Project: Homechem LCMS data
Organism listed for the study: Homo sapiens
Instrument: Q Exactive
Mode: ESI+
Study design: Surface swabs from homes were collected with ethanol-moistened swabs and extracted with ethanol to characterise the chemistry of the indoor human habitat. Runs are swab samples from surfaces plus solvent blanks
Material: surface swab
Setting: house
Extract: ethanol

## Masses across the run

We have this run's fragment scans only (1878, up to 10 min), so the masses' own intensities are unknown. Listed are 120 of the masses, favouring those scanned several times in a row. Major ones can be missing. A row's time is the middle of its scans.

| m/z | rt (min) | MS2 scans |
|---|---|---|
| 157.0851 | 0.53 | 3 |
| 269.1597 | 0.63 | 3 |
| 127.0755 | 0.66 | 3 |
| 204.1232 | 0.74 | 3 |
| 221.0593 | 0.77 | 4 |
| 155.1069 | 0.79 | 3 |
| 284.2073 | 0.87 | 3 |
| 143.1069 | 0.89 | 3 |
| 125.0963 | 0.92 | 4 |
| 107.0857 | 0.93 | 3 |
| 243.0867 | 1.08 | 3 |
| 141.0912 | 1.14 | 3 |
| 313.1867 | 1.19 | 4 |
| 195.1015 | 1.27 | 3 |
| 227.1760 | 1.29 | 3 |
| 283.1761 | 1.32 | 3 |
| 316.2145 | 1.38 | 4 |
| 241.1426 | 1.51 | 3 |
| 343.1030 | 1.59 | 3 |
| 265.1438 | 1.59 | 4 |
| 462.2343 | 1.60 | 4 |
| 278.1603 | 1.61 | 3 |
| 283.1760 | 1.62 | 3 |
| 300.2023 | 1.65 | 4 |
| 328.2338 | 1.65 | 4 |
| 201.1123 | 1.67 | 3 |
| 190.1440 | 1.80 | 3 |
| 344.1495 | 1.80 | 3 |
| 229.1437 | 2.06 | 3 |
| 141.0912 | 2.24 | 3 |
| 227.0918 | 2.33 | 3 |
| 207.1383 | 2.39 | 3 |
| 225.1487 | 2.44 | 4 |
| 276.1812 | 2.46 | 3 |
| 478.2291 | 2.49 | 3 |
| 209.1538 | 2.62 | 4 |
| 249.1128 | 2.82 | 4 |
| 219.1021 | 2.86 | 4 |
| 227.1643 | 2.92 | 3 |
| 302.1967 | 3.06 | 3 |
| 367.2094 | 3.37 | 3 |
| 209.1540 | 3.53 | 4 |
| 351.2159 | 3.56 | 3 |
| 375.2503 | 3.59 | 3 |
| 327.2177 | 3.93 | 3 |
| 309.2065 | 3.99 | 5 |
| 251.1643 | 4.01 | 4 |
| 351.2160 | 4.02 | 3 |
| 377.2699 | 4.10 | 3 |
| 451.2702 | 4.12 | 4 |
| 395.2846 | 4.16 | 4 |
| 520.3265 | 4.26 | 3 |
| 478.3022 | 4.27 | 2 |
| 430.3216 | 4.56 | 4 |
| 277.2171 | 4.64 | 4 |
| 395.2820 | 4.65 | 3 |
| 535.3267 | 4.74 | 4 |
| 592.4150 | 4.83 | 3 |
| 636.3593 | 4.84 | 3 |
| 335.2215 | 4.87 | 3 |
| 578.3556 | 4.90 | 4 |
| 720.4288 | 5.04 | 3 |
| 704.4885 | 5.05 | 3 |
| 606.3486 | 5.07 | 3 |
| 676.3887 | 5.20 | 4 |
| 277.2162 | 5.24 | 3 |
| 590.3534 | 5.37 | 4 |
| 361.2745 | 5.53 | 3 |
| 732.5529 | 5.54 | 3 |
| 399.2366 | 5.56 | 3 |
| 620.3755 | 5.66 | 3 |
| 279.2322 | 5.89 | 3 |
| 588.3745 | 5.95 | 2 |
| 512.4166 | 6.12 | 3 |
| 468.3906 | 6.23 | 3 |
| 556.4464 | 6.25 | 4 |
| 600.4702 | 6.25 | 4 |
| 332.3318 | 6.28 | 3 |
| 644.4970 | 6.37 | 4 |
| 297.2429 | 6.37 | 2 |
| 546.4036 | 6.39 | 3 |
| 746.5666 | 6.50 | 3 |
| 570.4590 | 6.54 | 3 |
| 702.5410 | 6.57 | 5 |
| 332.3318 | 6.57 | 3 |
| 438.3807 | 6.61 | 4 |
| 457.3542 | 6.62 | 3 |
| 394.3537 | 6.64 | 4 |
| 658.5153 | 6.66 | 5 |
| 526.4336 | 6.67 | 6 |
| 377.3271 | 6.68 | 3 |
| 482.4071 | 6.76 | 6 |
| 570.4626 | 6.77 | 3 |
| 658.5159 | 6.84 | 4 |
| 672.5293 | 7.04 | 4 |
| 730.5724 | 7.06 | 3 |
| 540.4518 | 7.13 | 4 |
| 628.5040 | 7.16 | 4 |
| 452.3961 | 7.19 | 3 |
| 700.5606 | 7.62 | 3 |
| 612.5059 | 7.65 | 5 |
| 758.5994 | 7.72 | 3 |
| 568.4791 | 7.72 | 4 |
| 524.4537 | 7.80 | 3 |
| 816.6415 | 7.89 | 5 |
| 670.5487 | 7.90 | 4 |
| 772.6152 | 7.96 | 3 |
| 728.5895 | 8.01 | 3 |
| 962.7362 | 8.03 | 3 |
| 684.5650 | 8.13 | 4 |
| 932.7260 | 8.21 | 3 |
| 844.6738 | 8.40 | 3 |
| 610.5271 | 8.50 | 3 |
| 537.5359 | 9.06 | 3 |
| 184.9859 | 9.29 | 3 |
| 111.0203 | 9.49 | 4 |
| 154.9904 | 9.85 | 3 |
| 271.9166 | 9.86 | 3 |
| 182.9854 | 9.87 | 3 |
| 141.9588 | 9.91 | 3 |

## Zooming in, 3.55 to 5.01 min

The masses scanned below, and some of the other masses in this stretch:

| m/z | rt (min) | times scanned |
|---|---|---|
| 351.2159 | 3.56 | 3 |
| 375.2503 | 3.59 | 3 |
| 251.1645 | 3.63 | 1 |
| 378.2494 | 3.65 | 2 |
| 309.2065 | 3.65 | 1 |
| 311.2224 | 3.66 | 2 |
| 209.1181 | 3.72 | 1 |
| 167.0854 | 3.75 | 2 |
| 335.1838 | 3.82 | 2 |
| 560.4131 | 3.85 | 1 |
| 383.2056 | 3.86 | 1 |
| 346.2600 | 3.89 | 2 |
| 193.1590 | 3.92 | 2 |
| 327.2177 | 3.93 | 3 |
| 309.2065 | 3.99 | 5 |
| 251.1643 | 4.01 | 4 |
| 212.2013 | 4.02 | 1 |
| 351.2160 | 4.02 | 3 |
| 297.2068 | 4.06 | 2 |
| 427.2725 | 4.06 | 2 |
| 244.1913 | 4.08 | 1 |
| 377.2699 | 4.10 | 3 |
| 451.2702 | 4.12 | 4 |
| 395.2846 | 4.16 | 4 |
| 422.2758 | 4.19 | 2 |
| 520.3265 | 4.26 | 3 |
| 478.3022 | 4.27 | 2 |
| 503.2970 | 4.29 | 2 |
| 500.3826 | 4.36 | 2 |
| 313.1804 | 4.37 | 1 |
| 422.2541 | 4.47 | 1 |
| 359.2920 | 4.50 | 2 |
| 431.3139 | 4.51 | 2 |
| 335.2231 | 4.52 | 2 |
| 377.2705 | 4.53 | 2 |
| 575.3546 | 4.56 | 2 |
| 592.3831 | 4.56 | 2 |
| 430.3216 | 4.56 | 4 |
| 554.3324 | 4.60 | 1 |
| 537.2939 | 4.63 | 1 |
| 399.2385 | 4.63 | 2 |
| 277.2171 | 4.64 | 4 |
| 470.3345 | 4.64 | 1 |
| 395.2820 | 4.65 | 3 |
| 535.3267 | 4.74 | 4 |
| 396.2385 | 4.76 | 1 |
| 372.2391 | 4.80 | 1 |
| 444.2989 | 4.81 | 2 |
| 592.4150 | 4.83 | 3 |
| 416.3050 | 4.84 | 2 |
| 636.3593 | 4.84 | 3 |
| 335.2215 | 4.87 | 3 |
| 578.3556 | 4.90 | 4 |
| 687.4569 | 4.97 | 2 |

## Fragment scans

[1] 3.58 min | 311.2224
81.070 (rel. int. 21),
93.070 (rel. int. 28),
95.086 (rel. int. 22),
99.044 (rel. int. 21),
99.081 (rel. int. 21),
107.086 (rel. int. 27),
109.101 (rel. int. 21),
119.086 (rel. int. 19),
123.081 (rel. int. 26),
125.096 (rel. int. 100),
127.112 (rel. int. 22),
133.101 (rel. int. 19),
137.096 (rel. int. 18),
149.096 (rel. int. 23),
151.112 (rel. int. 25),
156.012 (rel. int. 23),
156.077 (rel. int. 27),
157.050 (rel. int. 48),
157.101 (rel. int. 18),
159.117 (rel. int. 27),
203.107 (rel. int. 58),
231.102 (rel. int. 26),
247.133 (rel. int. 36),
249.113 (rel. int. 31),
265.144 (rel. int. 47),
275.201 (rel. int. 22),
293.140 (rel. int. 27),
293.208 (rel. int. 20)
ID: The ion is C18H31O4+.
Annotated peaks: 275.201: C18H27O2+; 159.117: C12H15+; 157.101: C12H13+; 157.050: C7H9O4+; 151.112: C10H15O+; 149.096: C10H13O+; 137.096: C9H13O+; 133.101: C10H13+; 127.112: C8H15O+; 125.096: C8H13O+; 123.081: C8H11O+; 119.086: C9H11+; 109.101: C8H13+; 107.086: C8H11+; 99.081: C6H11O+; 99.044: C5H7O2+; 95.086: C7H11+; 93.070: C7H9+; 81.070: C6H9+

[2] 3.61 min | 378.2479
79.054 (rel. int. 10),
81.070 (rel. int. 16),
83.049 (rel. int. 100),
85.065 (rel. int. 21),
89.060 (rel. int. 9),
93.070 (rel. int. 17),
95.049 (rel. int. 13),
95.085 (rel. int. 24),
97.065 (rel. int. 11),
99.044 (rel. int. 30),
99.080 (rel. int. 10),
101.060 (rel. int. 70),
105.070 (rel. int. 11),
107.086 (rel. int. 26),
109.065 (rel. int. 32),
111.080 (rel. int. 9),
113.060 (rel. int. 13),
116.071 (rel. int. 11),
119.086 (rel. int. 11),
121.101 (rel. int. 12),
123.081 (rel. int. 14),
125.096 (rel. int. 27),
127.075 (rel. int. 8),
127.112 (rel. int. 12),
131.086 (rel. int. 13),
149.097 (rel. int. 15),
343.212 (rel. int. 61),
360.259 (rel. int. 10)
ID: Ion C18H36NO7+, likely [M+NH4]+ of C18H32O7; structure open.
Annotated peaks: 343.212: C18H31O6+; 149.097: C10H13O+; 131.086: C10H11+; 127.112: C8H15O+; 127.075: C7H11O2+; 125.096: C8H13O+; 123.081: C8H11O+; 121.101: C9H13+; 119.086: C9H11+; 113.060: C6H9O2+; 111.080: C7H11O+; 109.065: C7H9O+; 107.086: C8H11+; 105.070: C8H9+; 101.060: C5H9O2+; 99.080: C6H11O+; 99.044: C5H7O2+; 97.065: C6H9O+; 95.085: C7H11+; 95.049: C6H7O+; 93.070: C7H9+; 89.060: C4H9O2+; 85.065: C5H9O+; 83.049: C5H7O+; 81.070: C6H9+; 79.054: C6H7+

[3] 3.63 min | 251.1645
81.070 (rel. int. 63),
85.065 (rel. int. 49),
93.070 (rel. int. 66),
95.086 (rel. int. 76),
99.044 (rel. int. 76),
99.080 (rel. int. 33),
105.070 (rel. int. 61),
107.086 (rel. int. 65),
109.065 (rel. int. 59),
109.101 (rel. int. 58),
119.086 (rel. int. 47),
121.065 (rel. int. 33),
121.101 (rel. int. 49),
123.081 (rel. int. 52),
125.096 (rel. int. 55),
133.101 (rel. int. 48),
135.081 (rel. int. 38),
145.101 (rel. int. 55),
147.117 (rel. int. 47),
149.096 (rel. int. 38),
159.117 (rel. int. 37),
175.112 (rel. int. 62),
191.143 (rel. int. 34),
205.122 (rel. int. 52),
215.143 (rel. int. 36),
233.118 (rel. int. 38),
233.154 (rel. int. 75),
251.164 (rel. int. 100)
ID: The ion is C15H23O3+.
Annotated peaks: 251.164: precursor; 233.154: C15H21O2+; 215.143: C15H19O+; 205.122: C13H17O2+; 191.143: C13H19O+; 175.112: C12H15O+; 159.117: C12H15+; 149.096: C10H13O+; 147.117: C11H15+; 145.101: C11H13+; 135.081: C9H11O+; 133.101: C10H13+; 125.096: C8H13O+; 123.081: C8H11O+; 121.101: C9H13+; 121.065: C8H9O+; 119.086: C9H11+; 109.101: C8H13+; 109.065: C7H9O+; 107.086: C8H11+; 105.070: C8H9+; 99.080: C6H11O+; 99.044: C5H7O2+; 95.086: C7H11+; 93.070: C7H9+; 85.065: C5H9O+; 81.070: C6H9+

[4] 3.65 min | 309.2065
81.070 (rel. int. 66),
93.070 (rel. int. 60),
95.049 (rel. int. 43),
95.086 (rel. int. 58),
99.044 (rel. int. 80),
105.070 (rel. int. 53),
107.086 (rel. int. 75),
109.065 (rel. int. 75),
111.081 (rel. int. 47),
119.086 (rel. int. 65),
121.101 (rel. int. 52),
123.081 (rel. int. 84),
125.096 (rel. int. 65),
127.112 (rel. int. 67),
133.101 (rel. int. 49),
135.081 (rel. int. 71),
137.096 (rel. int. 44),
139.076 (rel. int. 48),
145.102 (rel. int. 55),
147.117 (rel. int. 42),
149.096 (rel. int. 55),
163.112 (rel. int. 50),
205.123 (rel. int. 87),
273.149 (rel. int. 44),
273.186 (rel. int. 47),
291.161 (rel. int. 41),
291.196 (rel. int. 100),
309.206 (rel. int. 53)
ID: The ion is C18H29O4+.
Annotated peaks: 309.206: precursor; 291.196: C18H27O3+; 273.186: C18H25O2+; 205.123: C13H17O2+; 163.112: C11H15O+; 149.096: C10H13O+; 147.117: C11H15+; 145.102: C11H13+; 139.076: C8H11O2+; 137.096: C9H13O+; 135.081: C9H11O+; 133.101: C10H13+; 127.112: C8H15O+; 125.096: C8H13O+; 123.081: C8H11O+; 121.101: C9H13+; 119.086: C9H11+; 111.081: C7H11O+; 109.065: C7H9O+; 107.086: C8H11+; 105.070: C8H9+; 99.044: C5H7O2+; 95.086: C7H11+; 95.049: C6H7O+; 93.070: C7H9+; 81.070: C6H9+

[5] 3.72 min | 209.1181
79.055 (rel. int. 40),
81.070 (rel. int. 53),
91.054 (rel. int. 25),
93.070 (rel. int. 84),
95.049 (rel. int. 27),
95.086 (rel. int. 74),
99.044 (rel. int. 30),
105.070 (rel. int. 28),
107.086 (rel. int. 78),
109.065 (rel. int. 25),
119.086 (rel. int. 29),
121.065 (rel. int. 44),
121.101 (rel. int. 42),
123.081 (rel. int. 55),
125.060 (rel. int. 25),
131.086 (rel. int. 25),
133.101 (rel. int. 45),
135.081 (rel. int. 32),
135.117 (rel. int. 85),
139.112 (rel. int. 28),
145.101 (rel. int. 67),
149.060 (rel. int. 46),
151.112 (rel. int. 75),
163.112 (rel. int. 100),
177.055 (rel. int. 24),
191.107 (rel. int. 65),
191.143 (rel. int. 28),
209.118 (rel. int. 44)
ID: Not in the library, but it fragments like 8-[3-oxo-2-[(E)-pent-2-enyl]cyclopenten-1-yl]octanoic acid (CCC=CCC1=C(CCCCCCCC(=O)O)CCC1=O) offset by -84.0939 = -C6H12. Formula C12H16O3, [M+H]+. The formula is firmer than the structure.
Annotated peaks: 209.118: precursor; 191.107: C12H15O2+; 163.112: C11H15O+; 149.060: C9H9O2+; 145.101: C11H13+; 135.117: C10H15+; 135.081: C9H11O+; 133.101: C10H13+; 131.086: C10H11+; 123.081: C8H11O+; 121.101: C9H13+; 121.065: C8H9O+; 119.086: C9H11+; 109.065: C7H9O+; 107.086: C8H11+; 105.070: C8H9+; 95.086: C7H11+; 95.049: C6H7O+; 93.070: C7H9+; 91.054: C7H7+; 81.070: C6H9+; 79.055: C6H7+

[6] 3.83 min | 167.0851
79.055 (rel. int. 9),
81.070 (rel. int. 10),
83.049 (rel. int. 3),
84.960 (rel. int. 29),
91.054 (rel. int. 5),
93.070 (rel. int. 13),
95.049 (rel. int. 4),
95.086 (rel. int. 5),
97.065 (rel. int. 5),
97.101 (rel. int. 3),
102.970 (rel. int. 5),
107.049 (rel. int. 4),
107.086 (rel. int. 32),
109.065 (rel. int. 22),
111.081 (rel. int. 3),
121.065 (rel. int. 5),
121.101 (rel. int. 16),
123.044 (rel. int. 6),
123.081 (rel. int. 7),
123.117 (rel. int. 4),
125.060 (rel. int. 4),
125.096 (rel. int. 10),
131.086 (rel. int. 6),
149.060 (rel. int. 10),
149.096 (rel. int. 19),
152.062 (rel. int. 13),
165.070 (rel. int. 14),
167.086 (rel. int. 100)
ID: Ion formula probably C13H11+.

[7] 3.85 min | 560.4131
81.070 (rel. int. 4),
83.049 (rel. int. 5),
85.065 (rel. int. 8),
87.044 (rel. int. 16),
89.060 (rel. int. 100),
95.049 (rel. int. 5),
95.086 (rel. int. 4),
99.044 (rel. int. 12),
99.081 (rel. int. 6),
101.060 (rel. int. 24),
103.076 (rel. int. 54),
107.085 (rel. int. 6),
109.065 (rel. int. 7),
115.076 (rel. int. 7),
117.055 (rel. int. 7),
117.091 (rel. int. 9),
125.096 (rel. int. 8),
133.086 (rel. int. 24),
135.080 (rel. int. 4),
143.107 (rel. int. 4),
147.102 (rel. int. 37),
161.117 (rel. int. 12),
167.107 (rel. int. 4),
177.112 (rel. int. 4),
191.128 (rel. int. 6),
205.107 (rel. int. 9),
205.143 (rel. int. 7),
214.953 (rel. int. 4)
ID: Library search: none. No formula scored well. Small ions: 161.117 C8H17O3+, 147.102 C7H15O3+, 133.086 C6H13O3+, 117.091 C6H13O2+, 117.055 C5H9O3+, 115.076 C6H11O2+, 109.065 C7H9O+, 107.085 C8H11+, 103.076 C5H11O2+, 101.060 C5H9O2+, 99.081 C6H11O+, 99.044 C5H7O2+, 95.049 C6H7O+, 89.060 C4H9O2+, 87.044 C4H7O2+, 85.065 C5H9O+, 83.049 C5H7O+. Often a marker: 133.086 (polyethylene glycol unit), 89.060 (polyethylene glycol unit); isomers are possible.

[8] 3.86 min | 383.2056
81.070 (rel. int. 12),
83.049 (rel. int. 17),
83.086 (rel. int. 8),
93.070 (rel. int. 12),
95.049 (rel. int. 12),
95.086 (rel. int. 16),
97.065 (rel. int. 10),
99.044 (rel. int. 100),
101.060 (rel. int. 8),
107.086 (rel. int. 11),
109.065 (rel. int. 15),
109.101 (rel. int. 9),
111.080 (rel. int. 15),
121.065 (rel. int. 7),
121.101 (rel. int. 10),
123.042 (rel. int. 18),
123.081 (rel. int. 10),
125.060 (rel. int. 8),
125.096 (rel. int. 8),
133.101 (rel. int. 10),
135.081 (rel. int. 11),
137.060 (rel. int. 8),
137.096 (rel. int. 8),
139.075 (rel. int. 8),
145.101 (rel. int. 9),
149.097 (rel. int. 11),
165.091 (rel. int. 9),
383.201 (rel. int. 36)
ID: The ion is C20H31O7+. Another ion of the same compound would help confirm this.
Annotated peaks: 165.091: C10H13O2+; 149.097: C10H13O+; 145.101: C11H13+; 139.075: C8H11O2+; 137.096: C9H13O+; 137.060: C8H9O2+; 135.081: C9H11O+; 133.101: C10H13+; 125.096: C8H13O+; 125.060: C7H9O2+; 123.081: C8H11O+; 121.101: C9H13+; 121.065: C8H9O+; 111.080: C7H11O+; 109.101: C8H13+; 109.065: C7H9O+; 107.086: C8H11+; 101.060: C5H9O2+; 99.044: C5H7O2+; 97.065: C6H9O+; 95.086: C7H11+; 95.049: C6H7O+; 93.070: C7H9+; 83.086: C6H11+; 83.049: C5H7O+; 81.070: C6H9+

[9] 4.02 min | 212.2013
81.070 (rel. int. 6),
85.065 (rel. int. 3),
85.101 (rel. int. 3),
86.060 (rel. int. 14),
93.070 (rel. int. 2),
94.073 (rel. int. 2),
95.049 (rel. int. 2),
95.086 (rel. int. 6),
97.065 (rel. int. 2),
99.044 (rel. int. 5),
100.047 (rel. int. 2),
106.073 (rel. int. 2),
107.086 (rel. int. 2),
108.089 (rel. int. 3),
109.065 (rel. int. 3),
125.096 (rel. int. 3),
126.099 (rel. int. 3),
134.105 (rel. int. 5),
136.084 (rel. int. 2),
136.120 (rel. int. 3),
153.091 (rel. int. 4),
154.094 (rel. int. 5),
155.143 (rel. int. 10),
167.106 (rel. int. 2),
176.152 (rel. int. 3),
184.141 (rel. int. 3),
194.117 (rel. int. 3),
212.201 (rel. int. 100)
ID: Ion formula probably C13H26NO+.
Annotated peaks: 212.201: precursor; 155.143: C10H19O+; 125.096: C8H13O+; 109.065: C7H9O+; 107.086: C8H11+; 97.065: C6H9O+; 95.086: C7H11+; 95.049: C6H7O+; 93.070: C7H9+; 86.060: C4H8NO+; 85.101: C6H13+; 85.065: C5H9O+; 81.070: C6H9+

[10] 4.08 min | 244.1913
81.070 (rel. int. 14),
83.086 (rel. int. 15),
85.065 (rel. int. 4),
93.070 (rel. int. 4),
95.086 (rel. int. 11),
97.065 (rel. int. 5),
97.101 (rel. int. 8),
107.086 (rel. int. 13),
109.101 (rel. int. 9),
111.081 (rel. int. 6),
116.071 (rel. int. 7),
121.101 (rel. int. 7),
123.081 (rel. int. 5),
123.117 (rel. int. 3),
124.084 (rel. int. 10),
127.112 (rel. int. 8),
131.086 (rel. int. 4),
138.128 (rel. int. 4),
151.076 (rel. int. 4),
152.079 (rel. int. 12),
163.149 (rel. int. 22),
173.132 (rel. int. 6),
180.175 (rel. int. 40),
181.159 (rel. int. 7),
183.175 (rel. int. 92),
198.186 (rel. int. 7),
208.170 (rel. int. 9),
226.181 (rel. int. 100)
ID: Formula C13H25NO3, ion [M+H]+. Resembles N-Undecanoylglycine (CCCCCCCCCCC(=O)NCC(=O)O) but not peak for peak; possibly an isomer. The spectrum does not place double bonds or branches.
Annotated peaks: 226.181: C13H24NO2+; 198.186: C12H24NO+; 181.159: C12H21O+; 180.175: C12H22N+; 173.132: C13H17+; 163.149: C12H19+; 121.101: C9H13+; 111.081: C7H11O+; 107.086: C8H11+; 97.101: C7H13+; 95.086: C7H11+; 83.086: C6H11+; 81.070: C6H9+

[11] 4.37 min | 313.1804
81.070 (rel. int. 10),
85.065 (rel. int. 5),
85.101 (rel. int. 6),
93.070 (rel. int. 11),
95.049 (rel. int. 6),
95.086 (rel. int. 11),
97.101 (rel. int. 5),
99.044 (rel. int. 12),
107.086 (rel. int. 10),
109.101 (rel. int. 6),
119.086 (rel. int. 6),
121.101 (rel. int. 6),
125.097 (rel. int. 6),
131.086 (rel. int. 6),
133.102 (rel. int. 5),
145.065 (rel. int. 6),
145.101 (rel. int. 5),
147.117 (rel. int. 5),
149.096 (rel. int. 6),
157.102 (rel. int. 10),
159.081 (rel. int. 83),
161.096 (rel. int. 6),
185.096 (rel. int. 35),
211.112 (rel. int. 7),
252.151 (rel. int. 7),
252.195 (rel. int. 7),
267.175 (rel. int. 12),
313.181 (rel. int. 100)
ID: The ion is C20H25O3+.
Annotated peaks: 313.181: precursor; 267.175: C19H23O+; 211.112: C15H15O+; 185.096: C13H13O+; 161.096: C11H13O+; 159.081: C11H11O+; 157.102: C12H13+; 149.096: C10H13O+; 147.117: C11H15+; 145.101: C11H13+; 145.065: C10H9O+; 133.102: C10H13+; 131.086: C10H11+; 125.097: C8H13O+; 121.101: C9H13+; 119.086: C9H11+; 109.101: C8H13+; 107.086: C8H11+; 99.044: C5H7O2+; 97.101: C7H13+; 95.086: C7H11+; 95.049: C6H7O+; 93.070: C7H9+; 85.101: C6H13+; 85.065: C5H9O+; 81.070: C6H9+

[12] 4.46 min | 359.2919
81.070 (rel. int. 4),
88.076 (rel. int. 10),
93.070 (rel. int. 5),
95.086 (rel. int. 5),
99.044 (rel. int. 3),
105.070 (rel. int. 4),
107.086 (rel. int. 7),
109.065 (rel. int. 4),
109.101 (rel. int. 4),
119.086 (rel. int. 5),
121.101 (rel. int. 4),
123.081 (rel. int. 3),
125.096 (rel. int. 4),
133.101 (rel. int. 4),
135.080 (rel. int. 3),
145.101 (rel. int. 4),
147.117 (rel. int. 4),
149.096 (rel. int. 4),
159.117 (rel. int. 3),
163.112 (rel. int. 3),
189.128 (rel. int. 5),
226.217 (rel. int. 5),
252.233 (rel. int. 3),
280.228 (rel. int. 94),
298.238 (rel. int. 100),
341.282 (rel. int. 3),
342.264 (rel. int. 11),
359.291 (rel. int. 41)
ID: Ion C19H39N2O4+, likely [M+H]+ of C19H38N2O4; structure open.
Annotated peaks: 359.291: precursor; 342.264: C19H36NO4+; 298.238: C17H32NO3+; 280.228: C17H30NO2+; 226.217: C14H28NO+; 189.128: C13H17O+; 149.096: C10H13O+; 147.117: C11H15+; 145.101: C11H13+; 133.101: C10H13+; 119.086: C9H11+; 109.065: C7H9O+; 107.086: C8H11+; 95.086: C7H11+; 93.070: C7H9+; 88.076: C4H10NO+; 81.070: C6H9+

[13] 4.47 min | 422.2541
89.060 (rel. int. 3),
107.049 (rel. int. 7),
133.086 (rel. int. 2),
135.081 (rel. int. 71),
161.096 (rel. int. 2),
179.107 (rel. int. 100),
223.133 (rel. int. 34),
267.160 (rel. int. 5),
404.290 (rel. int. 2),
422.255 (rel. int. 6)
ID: Ion C23H36NO6+, likely [M+NH4]+ of C23H32O6; structure open. Class: Benzene and substituted derivatives.
Structure candidates for C23H32O6 [M+NH4]+, most likely first: CC(C)(c1ccc(OCCOCCO)cc1)c1ccc(OCCOCCO)cc1 (18%); CC(C)(c1ccc(OCCO)cc1)c1ccc(OCCOCCOCCO)cc1 (in silico) (18%); none of these (64%)
Annotated peaks: 422.255: precursor; 267.160: C15H23O4+; 223.133: C13H19O3+; 179.107: C11H15O2+; 135.081: C9H11O+; 107.049: C7H7O+

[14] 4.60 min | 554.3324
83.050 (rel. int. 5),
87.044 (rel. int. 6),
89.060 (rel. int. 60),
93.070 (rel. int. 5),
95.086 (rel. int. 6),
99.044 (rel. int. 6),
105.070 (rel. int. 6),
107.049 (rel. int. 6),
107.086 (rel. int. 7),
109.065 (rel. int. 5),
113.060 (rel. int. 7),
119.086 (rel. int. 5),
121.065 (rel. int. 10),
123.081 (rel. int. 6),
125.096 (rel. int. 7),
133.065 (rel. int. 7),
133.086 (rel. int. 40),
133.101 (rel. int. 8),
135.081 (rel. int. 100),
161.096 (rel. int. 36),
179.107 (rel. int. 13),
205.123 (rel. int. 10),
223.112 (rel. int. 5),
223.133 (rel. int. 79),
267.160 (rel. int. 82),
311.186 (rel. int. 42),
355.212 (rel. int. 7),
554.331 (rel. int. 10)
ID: Ion C29H48NO9+, likely [M+NH4]+ of C29H44O9; structure open.
Structure candidates for C29H44O9 [M+NH4]+, most likely first: CC(C)(c1ccc(OCCOCCOCCO)cc1)c1ccc(OCCOCCOCCOCCO)cc1 (in silico) (16%); CC(C)(c1ccc(OCCOCCOCCO)cc1)c1ccc(OCCOCCOCCO)c(CCO)c1 (6%); none of these (78%)
Annotated peaks: 554.331: precursor; 355.212: C19H31O6+; 311.186: C17H27O5+; 267.160: C15H23O4+; 223.133: C13H19O3+; 223.112: C16H15O+; 205.123: C13H17O2+; 179.107: C11H15O2+; 161.096: C11H13O+; 135.081: C9H11O+; 133.101: C10H13+; 133.086: C6H13O3+; 133.065: C9H9O+; 125.096: C8H13O+; 123.081: C8H11O+; 121.065: C8H9O+; 119.086: C9H11+; 113.060: C6H9O2+; 109.065: C7H9O+; 107.086: C8H11+; 107.049: C7H7O+; 105.070: C8H9+; 99.044: C5H7O2+; 95.086: C7H11+; 93.070: C7H9+; 89.060: C4H9O2+; 87.044: C4H7O2+; 83.050: C5H7O+

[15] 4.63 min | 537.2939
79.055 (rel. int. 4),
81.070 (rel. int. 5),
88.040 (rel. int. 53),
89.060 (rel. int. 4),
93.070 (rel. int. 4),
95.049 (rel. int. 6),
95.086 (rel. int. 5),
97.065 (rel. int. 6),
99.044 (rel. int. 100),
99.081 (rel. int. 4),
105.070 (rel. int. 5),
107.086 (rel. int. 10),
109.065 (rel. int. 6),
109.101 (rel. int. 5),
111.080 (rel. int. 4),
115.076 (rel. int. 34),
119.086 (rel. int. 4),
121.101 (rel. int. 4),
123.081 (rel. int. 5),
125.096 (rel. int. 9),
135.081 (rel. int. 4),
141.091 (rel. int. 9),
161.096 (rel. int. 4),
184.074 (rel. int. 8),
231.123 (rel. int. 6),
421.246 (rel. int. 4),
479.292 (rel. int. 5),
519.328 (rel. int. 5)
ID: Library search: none. No formula scored well. Small ions: 141.091 C8H13O2+, 125.096 C8H13O+, 115.076 C6H11O2+, 109.101 C8H13+, 109.065 C7H9O+, 107.086 C8H11+, 99.044 C5H7O2+, 97.065 C6H9O+, 95.086 C7H11+, 95.049 C6H7O+, 88.040 C3H6NO2+.

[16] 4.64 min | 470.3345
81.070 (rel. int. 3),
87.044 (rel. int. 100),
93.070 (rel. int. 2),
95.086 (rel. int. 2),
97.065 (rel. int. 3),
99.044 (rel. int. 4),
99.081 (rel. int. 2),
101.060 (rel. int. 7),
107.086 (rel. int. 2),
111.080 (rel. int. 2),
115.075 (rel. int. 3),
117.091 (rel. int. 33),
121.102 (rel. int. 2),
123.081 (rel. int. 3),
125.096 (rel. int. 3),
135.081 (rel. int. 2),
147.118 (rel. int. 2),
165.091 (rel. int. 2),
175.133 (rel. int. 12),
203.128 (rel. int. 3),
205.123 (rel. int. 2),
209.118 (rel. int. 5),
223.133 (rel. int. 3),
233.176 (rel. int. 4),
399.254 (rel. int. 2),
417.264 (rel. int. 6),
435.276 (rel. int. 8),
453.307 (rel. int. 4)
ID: Ion C22H48NO9+, likely [M+NH4]+ of C22H44O9; structure open.
Annotated peaks: 453.307: C22H45O9+; 233.176: C12H25O4+; 209.118: C12H17O3+; 175.133: C9H19O3+; 117.091: C6H13O2+; 101.060: C5H9O2+; 99.044: C5H7O2+; 87.044: C4H7O2+

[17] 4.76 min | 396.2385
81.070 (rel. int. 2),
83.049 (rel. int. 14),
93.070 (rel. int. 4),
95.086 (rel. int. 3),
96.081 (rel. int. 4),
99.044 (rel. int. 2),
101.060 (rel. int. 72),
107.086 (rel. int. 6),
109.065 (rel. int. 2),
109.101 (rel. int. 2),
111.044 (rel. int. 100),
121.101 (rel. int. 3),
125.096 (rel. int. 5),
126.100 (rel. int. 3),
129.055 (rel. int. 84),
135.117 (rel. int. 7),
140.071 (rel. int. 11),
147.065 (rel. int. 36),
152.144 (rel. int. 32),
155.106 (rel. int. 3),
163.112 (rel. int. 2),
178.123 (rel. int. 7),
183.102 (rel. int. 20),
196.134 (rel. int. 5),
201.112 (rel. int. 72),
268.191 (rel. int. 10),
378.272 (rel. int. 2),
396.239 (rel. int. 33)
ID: Level 4: C21H34NO6+.
Annotated peaks: 396.239: precursor; 268.191: C15H26NO3+; 201.112: C10H17O4+; 196.134: C11H18NO2+; 183.102: C10H15O3+; 178.123: C11H16NO+; 152.144: C10H18N+; 147.065: C6H11O4+; 140.071: C7H10NO2+; 135.117: C10H15+; 129.055: C6H9O3+; 125.096: C8H13O+; 111.044: C6H7O2+; 107.086: C8H11+; 101.060: C5H9O2+; 93.070: C7H9+; 83.049: C5H7O+

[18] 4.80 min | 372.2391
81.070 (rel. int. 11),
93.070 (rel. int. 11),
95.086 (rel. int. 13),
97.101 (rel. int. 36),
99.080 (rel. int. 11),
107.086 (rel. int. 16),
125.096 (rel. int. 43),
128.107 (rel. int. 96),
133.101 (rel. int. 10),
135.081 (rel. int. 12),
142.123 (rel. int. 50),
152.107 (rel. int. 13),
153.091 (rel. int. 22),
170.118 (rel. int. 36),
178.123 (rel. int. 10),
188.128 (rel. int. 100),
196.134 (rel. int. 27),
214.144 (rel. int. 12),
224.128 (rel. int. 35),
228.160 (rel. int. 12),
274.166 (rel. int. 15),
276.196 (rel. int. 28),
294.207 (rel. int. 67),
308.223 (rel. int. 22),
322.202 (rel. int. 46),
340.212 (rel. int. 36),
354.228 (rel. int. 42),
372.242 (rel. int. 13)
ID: Ion C19H34NO6+, likely [M+H]+ of C19H33NO6; structure open.
Annotated peaks: 372.242: precursor; 354.228: C19H32NO5+; 340.212: C18H30NO5+; 322.202: C18H28NO4+; 308.223: C18H30NO3+; 294.207: C17H28NO3+; 276.196: C17H26NO2+; 274.166: C13H24NO5+; 228.160: C12H22NO3+; 224.128: C12H18NO3+; 214.144: C11H20NO3+; 196.134: C11H18NO2+; 188.128: C9H18NO3+; 178.123: C11H16NO+; 170.118: C9H16NO2+; 153.091: C9H13O2+; 152.107: C9H14NO+; 142.123: C8H16NO+; 135.081: C9H11O+; 133.101: C10H13+; 128.107: C7H14NO+; 125.096: C8H13O+; 107.086: C8H11+; 99.080: C6H11O+; 97.101: C7H13+; 95.086: C7H11+; 93.070: C7H9+; 81.070: C6H9+

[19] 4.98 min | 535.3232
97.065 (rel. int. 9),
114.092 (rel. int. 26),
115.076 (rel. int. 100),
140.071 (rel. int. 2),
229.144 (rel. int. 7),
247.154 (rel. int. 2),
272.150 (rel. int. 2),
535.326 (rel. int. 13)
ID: Ion formula probably C28H48NaO8+. This scan alone may not settle the call.
Annotated peaks: 535.326: precursor; 229.144: C12H21O4+; 115.076: C6H11O2+; 97.065: C6H9O+

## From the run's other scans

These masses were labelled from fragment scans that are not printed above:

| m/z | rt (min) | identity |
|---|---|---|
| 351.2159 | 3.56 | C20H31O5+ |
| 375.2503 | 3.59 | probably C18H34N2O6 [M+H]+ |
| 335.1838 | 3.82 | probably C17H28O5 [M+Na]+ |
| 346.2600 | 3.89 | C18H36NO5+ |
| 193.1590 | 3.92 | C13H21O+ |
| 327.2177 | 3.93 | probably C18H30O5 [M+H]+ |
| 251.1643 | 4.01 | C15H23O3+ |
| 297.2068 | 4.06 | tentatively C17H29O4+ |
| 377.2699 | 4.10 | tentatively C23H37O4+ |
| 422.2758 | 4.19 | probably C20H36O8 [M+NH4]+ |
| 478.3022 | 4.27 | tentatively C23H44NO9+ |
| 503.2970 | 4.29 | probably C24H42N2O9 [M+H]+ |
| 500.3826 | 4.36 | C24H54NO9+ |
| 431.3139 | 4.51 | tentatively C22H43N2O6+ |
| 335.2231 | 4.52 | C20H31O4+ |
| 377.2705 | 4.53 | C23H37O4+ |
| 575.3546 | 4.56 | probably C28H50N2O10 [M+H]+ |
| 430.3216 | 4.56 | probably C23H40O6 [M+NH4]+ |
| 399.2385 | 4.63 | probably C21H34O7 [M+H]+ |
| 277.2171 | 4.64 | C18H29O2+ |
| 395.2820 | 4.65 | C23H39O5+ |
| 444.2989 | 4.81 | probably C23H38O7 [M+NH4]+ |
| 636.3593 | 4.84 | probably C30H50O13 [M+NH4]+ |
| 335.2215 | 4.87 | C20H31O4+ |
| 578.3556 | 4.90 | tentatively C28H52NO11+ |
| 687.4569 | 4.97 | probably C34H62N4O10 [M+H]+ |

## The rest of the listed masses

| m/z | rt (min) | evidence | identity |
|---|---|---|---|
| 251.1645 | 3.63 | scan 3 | C15H23O3+ |
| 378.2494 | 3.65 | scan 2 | probably C18H32O7 [M+NH4]+ |
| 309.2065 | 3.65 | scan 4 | C18H29O4+ |
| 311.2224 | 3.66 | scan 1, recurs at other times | C18H31O4+ (perhaps background, or a peak's tail) |
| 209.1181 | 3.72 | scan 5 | probably C12H16O3 [M+H]+ |
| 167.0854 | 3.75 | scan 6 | tentatively C13H11+ |
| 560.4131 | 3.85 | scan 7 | unlabelled |
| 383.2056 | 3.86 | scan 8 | probably C20H31O7+ |
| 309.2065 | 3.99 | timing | probably [M+H-H2O]+ of the molecule that gives 327.2177 (C18H30O5) |
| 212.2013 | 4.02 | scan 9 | tentatively C13H26NO+ |
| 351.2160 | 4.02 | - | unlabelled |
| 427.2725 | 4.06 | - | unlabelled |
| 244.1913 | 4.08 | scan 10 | tentatively N-Undecanoylglycine or an isomer, C13H25NO3 [M+H]+ |
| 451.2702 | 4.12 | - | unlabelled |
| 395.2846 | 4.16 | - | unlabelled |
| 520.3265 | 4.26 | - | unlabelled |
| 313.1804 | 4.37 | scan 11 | C20H25O3+ |
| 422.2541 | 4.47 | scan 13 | probably C23H32O6 [M+NH4]+ |
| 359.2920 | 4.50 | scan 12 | probably C19H38N2O4 [M+H]+ |
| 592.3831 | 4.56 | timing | probably [M+NH4]+ of the molecule that gives 575.3546 (C28H50N2O10) |
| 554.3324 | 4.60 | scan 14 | probably C29H44O9 [M+NH4]+ |
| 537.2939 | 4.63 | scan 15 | unlabelled |
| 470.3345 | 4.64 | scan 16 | probably C22H44O9 [M+NH4]+ |
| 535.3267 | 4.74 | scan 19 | tentatively C28H48NaO8+ |
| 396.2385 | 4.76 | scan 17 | C21H34NO6+ |
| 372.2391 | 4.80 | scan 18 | probably C19H33NO6 [M+H]+ |
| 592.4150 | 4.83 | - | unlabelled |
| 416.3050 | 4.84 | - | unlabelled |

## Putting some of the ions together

- At 3.93 min, 2 masses probably come from one molecule, C18H30O5: 327.2177 [M+H]+ and 309.2065 [M+H-H2O]+.
- At 4.56 min, 2 masses probably come from one molecule, C28H50N2O10: 575.3546 [M+H]+ and 592.3831 [M+NH4]+.